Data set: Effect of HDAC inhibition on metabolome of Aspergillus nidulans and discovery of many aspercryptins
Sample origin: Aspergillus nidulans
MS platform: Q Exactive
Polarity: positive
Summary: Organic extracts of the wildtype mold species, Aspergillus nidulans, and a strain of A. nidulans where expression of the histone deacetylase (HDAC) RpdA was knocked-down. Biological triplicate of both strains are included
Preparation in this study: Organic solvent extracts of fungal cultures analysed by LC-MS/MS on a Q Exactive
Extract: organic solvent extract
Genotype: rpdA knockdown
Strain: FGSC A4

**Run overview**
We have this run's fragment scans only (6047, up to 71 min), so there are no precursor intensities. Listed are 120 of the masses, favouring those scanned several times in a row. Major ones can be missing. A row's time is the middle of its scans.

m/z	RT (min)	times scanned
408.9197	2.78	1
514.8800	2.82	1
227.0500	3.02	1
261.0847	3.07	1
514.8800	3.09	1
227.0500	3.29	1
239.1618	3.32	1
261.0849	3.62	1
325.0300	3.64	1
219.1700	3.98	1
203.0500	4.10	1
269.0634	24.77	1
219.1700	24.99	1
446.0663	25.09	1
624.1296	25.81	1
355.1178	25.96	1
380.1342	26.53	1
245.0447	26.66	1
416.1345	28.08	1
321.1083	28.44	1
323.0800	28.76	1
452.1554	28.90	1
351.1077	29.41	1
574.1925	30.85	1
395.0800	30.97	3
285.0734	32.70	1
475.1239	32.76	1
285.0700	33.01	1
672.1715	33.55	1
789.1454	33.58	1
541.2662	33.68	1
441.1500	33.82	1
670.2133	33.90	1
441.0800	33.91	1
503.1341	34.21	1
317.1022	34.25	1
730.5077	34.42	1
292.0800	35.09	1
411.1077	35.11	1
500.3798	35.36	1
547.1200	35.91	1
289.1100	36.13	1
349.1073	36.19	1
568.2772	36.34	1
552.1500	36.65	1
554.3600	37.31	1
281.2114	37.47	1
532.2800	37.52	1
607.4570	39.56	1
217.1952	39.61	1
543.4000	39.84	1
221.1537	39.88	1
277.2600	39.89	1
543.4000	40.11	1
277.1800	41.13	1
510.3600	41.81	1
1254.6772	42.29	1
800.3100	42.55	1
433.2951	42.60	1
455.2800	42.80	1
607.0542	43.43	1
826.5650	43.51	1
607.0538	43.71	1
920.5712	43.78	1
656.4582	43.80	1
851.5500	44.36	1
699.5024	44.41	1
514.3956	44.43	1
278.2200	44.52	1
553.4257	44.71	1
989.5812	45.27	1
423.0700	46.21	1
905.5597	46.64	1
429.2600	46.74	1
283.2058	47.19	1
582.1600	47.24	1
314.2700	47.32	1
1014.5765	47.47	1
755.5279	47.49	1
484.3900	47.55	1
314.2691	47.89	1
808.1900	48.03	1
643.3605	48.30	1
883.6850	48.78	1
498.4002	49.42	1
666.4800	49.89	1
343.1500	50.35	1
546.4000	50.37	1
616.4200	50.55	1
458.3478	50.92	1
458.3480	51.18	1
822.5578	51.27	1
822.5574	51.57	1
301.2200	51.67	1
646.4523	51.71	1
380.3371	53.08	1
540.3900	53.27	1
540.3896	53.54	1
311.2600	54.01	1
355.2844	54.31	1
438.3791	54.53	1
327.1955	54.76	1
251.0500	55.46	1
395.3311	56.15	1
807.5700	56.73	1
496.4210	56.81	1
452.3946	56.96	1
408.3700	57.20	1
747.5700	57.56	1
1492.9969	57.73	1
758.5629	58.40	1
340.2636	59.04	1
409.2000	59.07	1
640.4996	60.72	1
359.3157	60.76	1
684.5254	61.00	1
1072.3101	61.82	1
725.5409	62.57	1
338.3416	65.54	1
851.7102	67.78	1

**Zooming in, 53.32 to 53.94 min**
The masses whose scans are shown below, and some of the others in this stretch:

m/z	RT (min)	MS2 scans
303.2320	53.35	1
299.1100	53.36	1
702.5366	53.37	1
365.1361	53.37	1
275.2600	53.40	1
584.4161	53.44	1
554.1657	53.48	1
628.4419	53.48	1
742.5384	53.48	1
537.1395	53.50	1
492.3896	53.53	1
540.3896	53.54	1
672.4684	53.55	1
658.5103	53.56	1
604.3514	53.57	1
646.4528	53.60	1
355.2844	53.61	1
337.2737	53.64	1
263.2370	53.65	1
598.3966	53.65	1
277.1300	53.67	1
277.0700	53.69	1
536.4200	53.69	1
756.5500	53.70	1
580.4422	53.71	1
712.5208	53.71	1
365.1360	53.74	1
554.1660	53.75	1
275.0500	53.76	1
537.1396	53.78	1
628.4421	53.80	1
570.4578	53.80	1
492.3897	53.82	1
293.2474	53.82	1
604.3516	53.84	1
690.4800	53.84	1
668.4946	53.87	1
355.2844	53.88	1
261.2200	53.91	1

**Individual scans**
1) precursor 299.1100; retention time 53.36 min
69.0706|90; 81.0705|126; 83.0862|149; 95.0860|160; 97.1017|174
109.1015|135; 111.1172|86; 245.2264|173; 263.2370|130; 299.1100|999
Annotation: [M+Na]+ of C12H20O7; best candidate, uncertain: Triethyl citrate, CCOC(=O)CC(O)(CC(=O)OCC)C(=O)OCC.
Peaks: 69.0706 = C5H9+ | 81.0705 = C6H9+ | 83.0862 = C6H11+ | 95.0860 = C7H11+ | 97.1017 = C7H13+ | 109.1015 = C8H13+ (loss of C4H7NaO7) | 111.1172 = C8H15+ (loss of C4H5NaO7) | 299.1100 = C12H20NaO7+ precursor
Chance of each structure for C12H20O7 [M+Na]+: 65% Triethyl citrate, CCOC(=O)CC(O)(CC(=O)OCC)C(=O)OCC | 35% other

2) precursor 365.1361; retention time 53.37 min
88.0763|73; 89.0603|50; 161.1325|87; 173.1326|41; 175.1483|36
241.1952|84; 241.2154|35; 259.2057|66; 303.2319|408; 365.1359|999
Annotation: Ion formula C20H22NaO5+; adduct and structure open. This ion alone may not settle the call.

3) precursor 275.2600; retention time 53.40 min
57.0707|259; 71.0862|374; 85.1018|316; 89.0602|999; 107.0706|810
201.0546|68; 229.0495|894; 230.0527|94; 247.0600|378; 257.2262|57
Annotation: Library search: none. No confident formula. Small ions: 107.0706 C4H11O3+, 89.0602 C4H9O2+, 85.1018 C6H13+, 71.0862 C5H11+. Often a marker: 89.0602 (polyethylene glycol unit); isomers are possible.

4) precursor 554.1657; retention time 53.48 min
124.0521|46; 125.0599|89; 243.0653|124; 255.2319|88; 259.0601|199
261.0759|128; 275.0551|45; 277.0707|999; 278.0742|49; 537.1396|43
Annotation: Ion formula probably C28H28NO11+. This ion alone may not settle the call.
Peaks: 125.0599 = C7H9O2+ | 243.0653 = C14H11O4+ | 259.0601 = C14H11O5+ | 261.0759 = C14H13O5+ | 275.0551 = C14H11O6+ | 277.0707 = C14H13O6+ | 537.1396 = C28H25O11+ (loss of NH3)

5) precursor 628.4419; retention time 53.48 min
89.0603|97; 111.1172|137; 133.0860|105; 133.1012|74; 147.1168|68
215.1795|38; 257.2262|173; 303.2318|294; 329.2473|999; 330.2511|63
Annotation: Ion C34H62NO9+, likely [M+NH4]+ of C34H58O9; structure open.

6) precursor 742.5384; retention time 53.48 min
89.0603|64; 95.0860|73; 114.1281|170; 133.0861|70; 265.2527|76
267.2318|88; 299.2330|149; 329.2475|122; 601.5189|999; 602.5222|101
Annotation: [M+H]+ of PE 36:3, C41H76NO8P (rule-based lipid annotation). Only the total of carbons and double bonds is known.
Peaks: 95.0860 = C7H11+ | 114.1281 = C7H16N+ | 265.2527 = C18H33O+ | 267.2318 = C17H31O2+ | 329.2475 = C22H33O2+ | 601.5189 = C39H69O4+ (loss of C2H8NO4P)

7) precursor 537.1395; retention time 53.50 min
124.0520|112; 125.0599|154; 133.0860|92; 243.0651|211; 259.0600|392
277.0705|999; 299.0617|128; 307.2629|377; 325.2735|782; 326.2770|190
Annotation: Ion C28H25O11+, likely [M+H]+ of C28H24O11; structure open.

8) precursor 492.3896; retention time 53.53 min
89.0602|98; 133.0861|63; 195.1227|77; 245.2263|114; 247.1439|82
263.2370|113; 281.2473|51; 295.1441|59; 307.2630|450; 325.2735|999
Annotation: Ion C26H54NO7+, likely [M+NH4]+ of C26H50O7; structure open. Much of the strong signal is not assigned to this ion.

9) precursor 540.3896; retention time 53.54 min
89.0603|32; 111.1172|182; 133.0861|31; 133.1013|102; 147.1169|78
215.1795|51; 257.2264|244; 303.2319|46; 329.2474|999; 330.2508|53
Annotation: Ion C30H54NO7+, likely [M+NH4]+ of C30H50O7; structure open. Much of the strong signal is not assigned to this ion.

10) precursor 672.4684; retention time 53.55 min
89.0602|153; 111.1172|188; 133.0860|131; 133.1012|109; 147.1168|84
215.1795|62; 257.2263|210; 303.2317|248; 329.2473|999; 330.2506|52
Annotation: Ion formula probably C36H66NO10+.

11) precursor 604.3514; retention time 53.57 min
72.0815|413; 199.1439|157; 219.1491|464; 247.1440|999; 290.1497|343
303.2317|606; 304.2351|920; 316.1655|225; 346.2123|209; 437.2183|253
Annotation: Tentatively Nidulanin A, C=CC(C)(C)Nc1ccccc1C(=O)CC1NC(=O)C(C(C)C)NC(=O)C(C(C)C)NC(=O)C(Cc2ccccc2)NC1=O or a related isomer (C34H45N5O5, [M+H]+).
Peaks: 72.0815 = C4H10N+ | 199.1439 = C10H19N2O2+ | 219.1491 = C13H19N2O+ | 303.2317 = C18H29N3O+• | 304.2351 = C13H30N5O3+ | 316.1655 = C17H22N3O3+ | 437.2183 = C24H29N4O4+ (loss of C10H17NO)
Chance of each structure for C34H45N5O5 [M+H]+: 39% Nidulanin A, C=CC(C)(C)Nc1ccccc1C(=O)CC1NC(=O)C(C(C)C)NC(=O)C(C(C)C)NC(=O)C(Cc2ccccc2)NC1=O | 16% C=CC(C)(C)Nc1ccccc1C(=O)CC1NC(=O)C(Cc2ccccc2)NC(=O)C(C(C)C)NC(=O)C(C(C)C)NC1=O | 45% other

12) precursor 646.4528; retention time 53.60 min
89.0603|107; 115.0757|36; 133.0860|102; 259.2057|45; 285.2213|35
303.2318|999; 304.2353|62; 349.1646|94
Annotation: Ion C34H64NO10+, likely [M+NH4]+ of C34H60O10; structure open.
Peaks: 259.2057 = C18H27O+ | 303.2318 = C20H31O2+ | 349.1646 = C19H25O6+
Chance of each structure for C34H60O10 [M+NH4]+: 18% CCC=CCC=CCC=CCC=CCCCCC(=O)OCCOCCOCCOCCOCCOCCOCCOCCO (in silico) | 82% other

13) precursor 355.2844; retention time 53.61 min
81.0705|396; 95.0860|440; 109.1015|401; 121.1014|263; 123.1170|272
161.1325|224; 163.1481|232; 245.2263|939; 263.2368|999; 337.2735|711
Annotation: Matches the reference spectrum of MG 18:2: C21H38O4, ion [M+H]+.
Peaks: 81.0705 = C6H9+ | 95.0860 = C7H11+ | 109.1015 = C8H13+ | 121.1014 = C9H13+ | 123.1170 = C9H15+ | 161.1325 = C12H17+ | 163.1481 = C12H19+ (loss of C9H20O4) | 245.2263 = C18H29+

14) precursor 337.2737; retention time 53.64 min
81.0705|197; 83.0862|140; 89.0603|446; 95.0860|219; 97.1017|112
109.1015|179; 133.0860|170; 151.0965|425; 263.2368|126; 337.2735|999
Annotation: Appears at about the same time as scan 13, and together they fit one molecule, C21H38O4, as [M+H]+ there and [M+H-H2O]+ here. The ion is then C21H37O3+.
Peaks: 81.0705 = C6H9+ | 83.0862 = C6H11+ | 95.0860 = C7H11+ | 97.1017 = C7H13+ | 109.1015 = C8H13+ | 263.2368 = C18H31O+ (loss of C3H6O2) | 337.2735 = C21H37O3+ precursor

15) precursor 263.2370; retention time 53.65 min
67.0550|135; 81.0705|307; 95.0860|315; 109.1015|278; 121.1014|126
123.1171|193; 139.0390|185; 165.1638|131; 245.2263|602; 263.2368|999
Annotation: Ion formula C18H31O+; adduct and structure open. Likely class: Fatty Acyls. May be an in-source fragment.
Peaks: 67.0550 = C5H7+ (loss of C13H24O) | 81.0705 = C6H9+ (loss of C12H22O) | 95.0860 = C7H11+ (loss of C11H20O) | 109.1015 = C8H13+ (loss of C10H18O) | 121.1014 = C9H13+ (loss of C9H18O) | 123.1171 = C9H15+ (loss of C9H16O) | 165.1638 = C12H21+ (loss of C6H10O) | 245.2263 = C18H29+ (loss of H2O) | 263.2368 = C18H31O+ precursor

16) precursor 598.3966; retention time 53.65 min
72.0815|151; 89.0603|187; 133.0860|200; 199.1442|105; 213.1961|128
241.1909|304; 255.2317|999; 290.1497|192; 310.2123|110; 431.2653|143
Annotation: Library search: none. No confident formula. Small ions: 133.0860 C6H13O3+, 89.0603 C4H9O2+, 72.0815 C4H10N+. Often a marker: 133.0860 (polyethylene glycol unit), 89.0603 (polyethylene glycol unit); isomers are possible.

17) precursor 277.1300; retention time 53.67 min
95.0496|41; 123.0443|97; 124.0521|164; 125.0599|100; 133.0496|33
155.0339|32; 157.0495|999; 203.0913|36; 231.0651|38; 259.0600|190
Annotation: Tentatively Triethyl citrate, CCOC(=O)CC(O)(CC(=O)OCC)C(=O)OCC or a related isomer (C12H20O7, [M+H]+).
Peaks: 95.0496 = C6H7O+ (loss of C6H14O6) | 123.0443 = C7H7O2+ | 124.0521 = C7H8O2+• | 125.0599 = C7H9O2+ (loss of C5H12O5) | 157.0495 = C7H9O4+ (loss of C5H12O3)

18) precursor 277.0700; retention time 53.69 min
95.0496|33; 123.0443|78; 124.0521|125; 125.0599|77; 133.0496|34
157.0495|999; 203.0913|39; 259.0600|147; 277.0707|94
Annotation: Ion formula probably C14H13O6+.
Peaks: 123.0443 = C7H7O2+ (loss of C7H6O4) | 124.0521 = C7H8O2+• | 125.0599 = C7H9O2+ (loss of C7H4O4) | 157.0495 = C7H9O4+ (loss of C7H4O2) | 259.0600 = C14H11O5+ (loss of H2O) | 277.0707 = C14H13O6+ precursor

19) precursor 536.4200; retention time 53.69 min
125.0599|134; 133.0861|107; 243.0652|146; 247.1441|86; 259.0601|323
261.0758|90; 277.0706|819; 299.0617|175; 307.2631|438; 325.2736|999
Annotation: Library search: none. No confident formula. Small ions: 133.0861 C6H13O3+, 125.0599 C7H9O2+.

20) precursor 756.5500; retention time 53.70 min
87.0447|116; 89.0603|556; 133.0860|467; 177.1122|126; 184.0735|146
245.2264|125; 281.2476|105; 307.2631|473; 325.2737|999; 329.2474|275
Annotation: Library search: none. No confident formula. Small ions: 133.0860 C6H13O3+, 89.0603 C4H9O2+, 87.0447 C4H7O2+. Often a marker: 133.0860 (polyethylene glycol unit), 89.0603 (polyethylene glycol unit); isomers are possible.

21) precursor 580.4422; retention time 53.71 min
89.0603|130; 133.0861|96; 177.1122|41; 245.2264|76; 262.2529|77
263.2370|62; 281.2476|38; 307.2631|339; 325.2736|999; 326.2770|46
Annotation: Ion C30H62NO9+, likely [M+NH4]+ of C30H58O9; structure open. Much of the strong signal is not assigned to this ion.

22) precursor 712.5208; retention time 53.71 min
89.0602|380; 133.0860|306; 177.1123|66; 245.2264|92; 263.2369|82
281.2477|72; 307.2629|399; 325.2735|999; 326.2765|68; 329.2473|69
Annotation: Ion C36H74NO12+, likely [M+NH4]+ of C36H70O12; structure open.

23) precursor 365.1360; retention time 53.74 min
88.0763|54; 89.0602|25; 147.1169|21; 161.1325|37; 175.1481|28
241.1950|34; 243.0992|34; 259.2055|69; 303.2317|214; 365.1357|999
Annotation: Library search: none. No confident formula. Small ions: 161.1325 C12H17+, 147.1169 C11H15+, 89.0602 C4H9O2+, 88.0763 C4H10NO+.

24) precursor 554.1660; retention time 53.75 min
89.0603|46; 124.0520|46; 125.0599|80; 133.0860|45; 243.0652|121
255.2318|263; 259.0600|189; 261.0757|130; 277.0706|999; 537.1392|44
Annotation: Ion formula probably C28H28NO11+. This ion alone may not settle the call.

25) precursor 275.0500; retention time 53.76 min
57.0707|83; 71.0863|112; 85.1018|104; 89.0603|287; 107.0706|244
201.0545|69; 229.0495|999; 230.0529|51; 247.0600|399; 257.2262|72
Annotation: Likely metal adduct ion.

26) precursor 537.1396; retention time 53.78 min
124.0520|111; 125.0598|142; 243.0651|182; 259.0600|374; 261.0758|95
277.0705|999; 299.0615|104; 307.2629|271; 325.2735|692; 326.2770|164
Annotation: Ion C28H25O11+, likely [M+H]+ of C28H24O11; structure open.

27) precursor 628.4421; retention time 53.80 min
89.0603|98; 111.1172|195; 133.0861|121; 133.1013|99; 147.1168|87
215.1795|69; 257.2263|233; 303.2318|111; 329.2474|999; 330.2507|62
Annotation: Ion C34H62NO9+, likely [M+NH4]+ of C34H58O9; structure open.

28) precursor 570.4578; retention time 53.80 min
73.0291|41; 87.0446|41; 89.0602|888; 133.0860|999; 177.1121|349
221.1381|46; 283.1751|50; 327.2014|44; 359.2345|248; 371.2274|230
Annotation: Ion C29H64NO9+, likely [M+NH4]+ of C29H60O9; structure open.
Peaks: 73.0291 = C3H5O2+ | 87.0446 = C4H7O2+ | 89.0602 = C4H9O2+ | 133.0860 = C6H13O3+ | 177.1121 = C8H17O4+ | 283.1751 = C12H27O7+ | 327.2014 = C14H31O8+
Chance of each structure for C29H60O9 [M+NH4]+: 26% CCCCCCCCCCCC(C)OCCOCCOCCOCCOCCOCCOCCOCCO | 14% CCCCCCCCCCCCCOCCOCCOCCOCCOCCOCCOCCOCCO | 4% CCCCCCCCCCC(CC)OCCOCCOCCOCCOCCOCCOCCOCCO (in silico) | 3% CCCCCCC(CCCCCC)OCCOCCOCCOCCOCCOCCOCCOCCO (in silico) | 53% other

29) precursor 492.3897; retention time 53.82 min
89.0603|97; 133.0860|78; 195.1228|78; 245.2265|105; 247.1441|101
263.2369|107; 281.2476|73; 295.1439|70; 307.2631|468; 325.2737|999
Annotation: Ion C26H54NO7+, likely [M+NH4]+ of C26H50O7; structure open. Much of the strong signal is not assigned to this ion.

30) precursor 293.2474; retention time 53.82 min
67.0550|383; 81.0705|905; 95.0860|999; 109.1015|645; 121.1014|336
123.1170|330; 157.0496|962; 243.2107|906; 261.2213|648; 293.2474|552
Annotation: Ion formula C19H33O2+; adduct and structure open.
Peaks: 67.0550 = C5H7+ | 81.0705 = C6H9+ | 95.0860 = C7H11+ (loss of C12H22O2) | 109.1015 = C8H13+ (loss of C11H20O2) | 121.1014 = C9H13+ (loss of C10H20O2) | 123.1170 = C9H15+ (loss of C10H18O2) | 243.2107 = C18H27+ | 261.2213 = C18H29O+ (loss of CH4O) | 293.2474 = C19H33O2+ precursor

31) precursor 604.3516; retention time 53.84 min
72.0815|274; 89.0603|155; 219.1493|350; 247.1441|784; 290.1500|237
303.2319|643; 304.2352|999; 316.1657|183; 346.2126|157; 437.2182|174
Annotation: Tentatively Nidulanin A, C=CC(C)(C)Nc1ccccc1C(=O)CC1NC(=O)C(C(C)C)NC(=O)C(C(C)C)NC(=O)C(Cc2ccccc2)NC1=O or a related isomer (C34H45N5O5, [M+H]+).
Peaks: 72.0815 = C4H10N+ | 219.1493 = C13H19N2O+ | 247.1441 = C14H19N2O2+ | 290.1500 = C15H20N3O3+ | 304.2352 = C13H30N5O3+ | 316.1657 = C17H22N3O3+ | 346.2126 = C19H28N3O3+ | 437.2182 = C24H29N4O4+ (loss of C10H17NO)
Chance of each structure for C34H45N5O5 [M+H]+: 39% Nidulanin A, C=CC(C)(C)Nc1ccccc1C(=O)CC1NC(=O)C(C(C)C)NC(=O)C(C(C)C)NC(=O)C(Cc2ccccc2)NC1=O | 16% C=CC(C)(C)Nc1ccccc1C(=O)CC1NC(=O)C(Cc2ccccc2)NC(=O)C(C(C)C)NC(=O)C(C(C)C)NC1=O | 45% other

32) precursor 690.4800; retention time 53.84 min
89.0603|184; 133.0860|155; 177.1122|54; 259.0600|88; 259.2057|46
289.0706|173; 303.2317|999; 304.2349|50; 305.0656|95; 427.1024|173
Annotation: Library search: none. No confident formula. Small ions: 133.0860 C6H13O3+, 89.0603 C4H9O2+. Often a marker: 133.0860 (polyethylene glycol unit), 89.0603 (polyethylene glycol unit); isomers are possible.

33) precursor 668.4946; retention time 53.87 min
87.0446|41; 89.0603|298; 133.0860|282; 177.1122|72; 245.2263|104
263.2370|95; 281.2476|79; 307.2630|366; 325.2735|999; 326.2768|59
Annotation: Ion C34H70NO11+, likely [M+NH4]+ of C34H66O11; structure open.

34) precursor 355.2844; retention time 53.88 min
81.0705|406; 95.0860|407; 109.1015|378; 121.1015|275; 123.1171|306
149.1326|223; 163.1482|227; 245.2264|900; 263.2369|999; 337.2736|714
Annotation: Lipid MG 18:2 (C21H38O4, [M+H]+), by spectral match.
Peaks: 81.0705 = C6H9+ | 95.0860 = C7H11+ | 109.1015 = C8H13+ | 121.1015 = C9H13+ | 123.1171 = C9H15+ | 149.1326 = C11H17+ | 163.1482 = C12H19+ (loss of C9H20O4) | 245.2264 = C18H29+ | 263.2369 = C18H31O+ (loss of C3H8O3) | 337.2736 = C21H37O3+ (loss of H2O)

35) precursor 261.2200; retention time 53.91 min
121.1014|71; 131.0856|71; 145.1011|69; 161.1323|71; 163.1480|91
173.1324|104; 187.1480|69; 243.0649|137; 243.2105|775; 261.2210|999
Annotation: Ion formula C18H29O+; adduct and structure open.

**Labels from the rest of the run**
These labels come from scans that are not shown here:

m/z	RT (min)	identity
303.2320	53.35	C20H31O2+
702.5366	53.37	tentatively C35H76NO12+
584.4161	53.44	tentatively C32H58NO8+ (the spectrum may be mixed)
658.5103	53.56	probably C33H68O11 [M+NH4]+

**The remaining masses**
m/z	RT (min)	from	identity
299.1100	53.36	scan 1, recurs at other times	tentatively Triethyl citrate, C12H20O7 [M+Na]+, usually a lab contaminant (perhaps background, or a peak's tail)
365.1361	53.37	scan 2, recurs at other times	probably C20H22NaO5+ (perhaps background, or a peak's tail)
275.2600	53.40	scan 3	unlabelled
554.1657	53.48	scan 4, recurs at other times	tentatively C28H28NO11+ (perhaps background, or a peak's tail)
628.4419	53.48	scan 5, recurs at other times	probably C34H58O9 [M+NH4]+ (perhaps background, or a peak's tail)
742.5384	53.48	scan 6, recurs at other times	PE 36:3, C41H76NO8P [M+H]+ (perhaps background, or a peak's tail)
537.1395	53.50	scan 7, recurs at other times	probably C28H24O11 [M+H]+ (perhaps background, or a peak's tail)
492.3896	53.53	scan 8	probably C26H50O7 [M+NH4]+ (the spectrum may be mixed)
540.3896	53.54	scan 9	probably C30H50O7 [M+NH4]+ (the spectrum may be mixed)
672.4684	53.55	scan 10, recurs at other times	tentatively C36H66NO10+ (perhaps background, or a peak's tail)
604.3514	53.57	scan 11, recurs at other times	tentatively Nidulanin A or an isomer, C34H45N5O5 [M+H]+ (perhaps background, or a peak's tail)
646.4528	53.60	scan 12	probably C34H60O10 [M+NH4]+
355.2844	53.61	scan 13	putatively MG 18:2, C21H38O4 [M+H]+
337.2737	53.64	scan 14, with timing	probably [M+H-H2O]+ of the molecule that gives 355.2844 (putatively MG 18:2)
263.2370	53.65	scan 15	C18H31O+
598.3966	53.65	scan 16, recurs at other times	unlabelled (perhaps background, or a peak's tail)
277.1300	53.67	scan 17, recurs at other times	tentatively Triethyl citrate or an isomer, C12H20O7 [M+H]+, usually a lab contaminant (perhaps background, or a peak's tail)
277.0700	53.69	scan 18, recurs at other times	tentatively C14H13O6+ (perhaps background, or a peak's tail)
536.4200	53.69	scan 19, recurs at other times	unlabelled (perhaps background, or a peak's tail)
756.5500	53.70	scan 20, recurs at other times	unlabelled (perhaps background, or a peak's tail)
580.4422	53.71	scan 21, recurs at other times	probably C30H58O9 [M+NH4]+ (the spectrum may be mixed) (perhaps background, or a peak's tail)
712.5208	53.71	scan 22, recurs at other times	probably C36H70O12 [M+NH4]+ (perhaps background, or a peak's tail)
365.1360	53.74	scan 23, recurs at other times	unlabelled (perhaps background, or a peak's tail)
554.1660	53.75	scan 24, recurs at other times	tentatively C28H28NO11+ (perhaps background, or a peak's tail)
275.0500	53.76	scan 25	probably a metal adduct ion
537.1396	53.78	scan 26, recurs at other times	probably C28H24O11 [M+H]+ (perhaps background, or a peak's tail)
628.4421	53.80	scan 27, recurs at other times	probably C34H58O9 [M+NH4]+ (perhaps background, or a peak's tail)
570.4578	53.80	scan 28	probably C29H60O9 [M+NH4]+, in a PEG-type series, so probably a contaminant
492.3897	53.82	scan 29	probably C26H50O7 [M+NH4]+ (the spectrum may be mixed)
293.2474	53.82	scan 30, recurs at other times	C19H33O2+ (perhaps background, or a peak's tail)
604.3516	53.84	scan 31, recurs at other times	tentatively Nidulanin A or an isomer, C34H45N5O5 [M+H]+ (perhaps background, or a peak's tail)
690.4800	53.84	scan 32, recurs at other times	unlabelled (perhaps background, or a peak's tail)
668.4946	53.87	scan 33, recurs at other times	probably C34H66O11 [M+NH4]+ (perhaps background, or a peak's tail)
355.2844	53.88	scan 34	putatively MG 18:2, C21H38O4 [M+H]+
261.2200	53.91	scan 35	probably C18H29O+

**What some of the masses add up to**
- At 53.61 min, 2 masses probably come from one molecule, putatively MG 18:2 (C21H38O4): 355.2844 [M+H]+ and 337.2737 [M+H-H2O]+.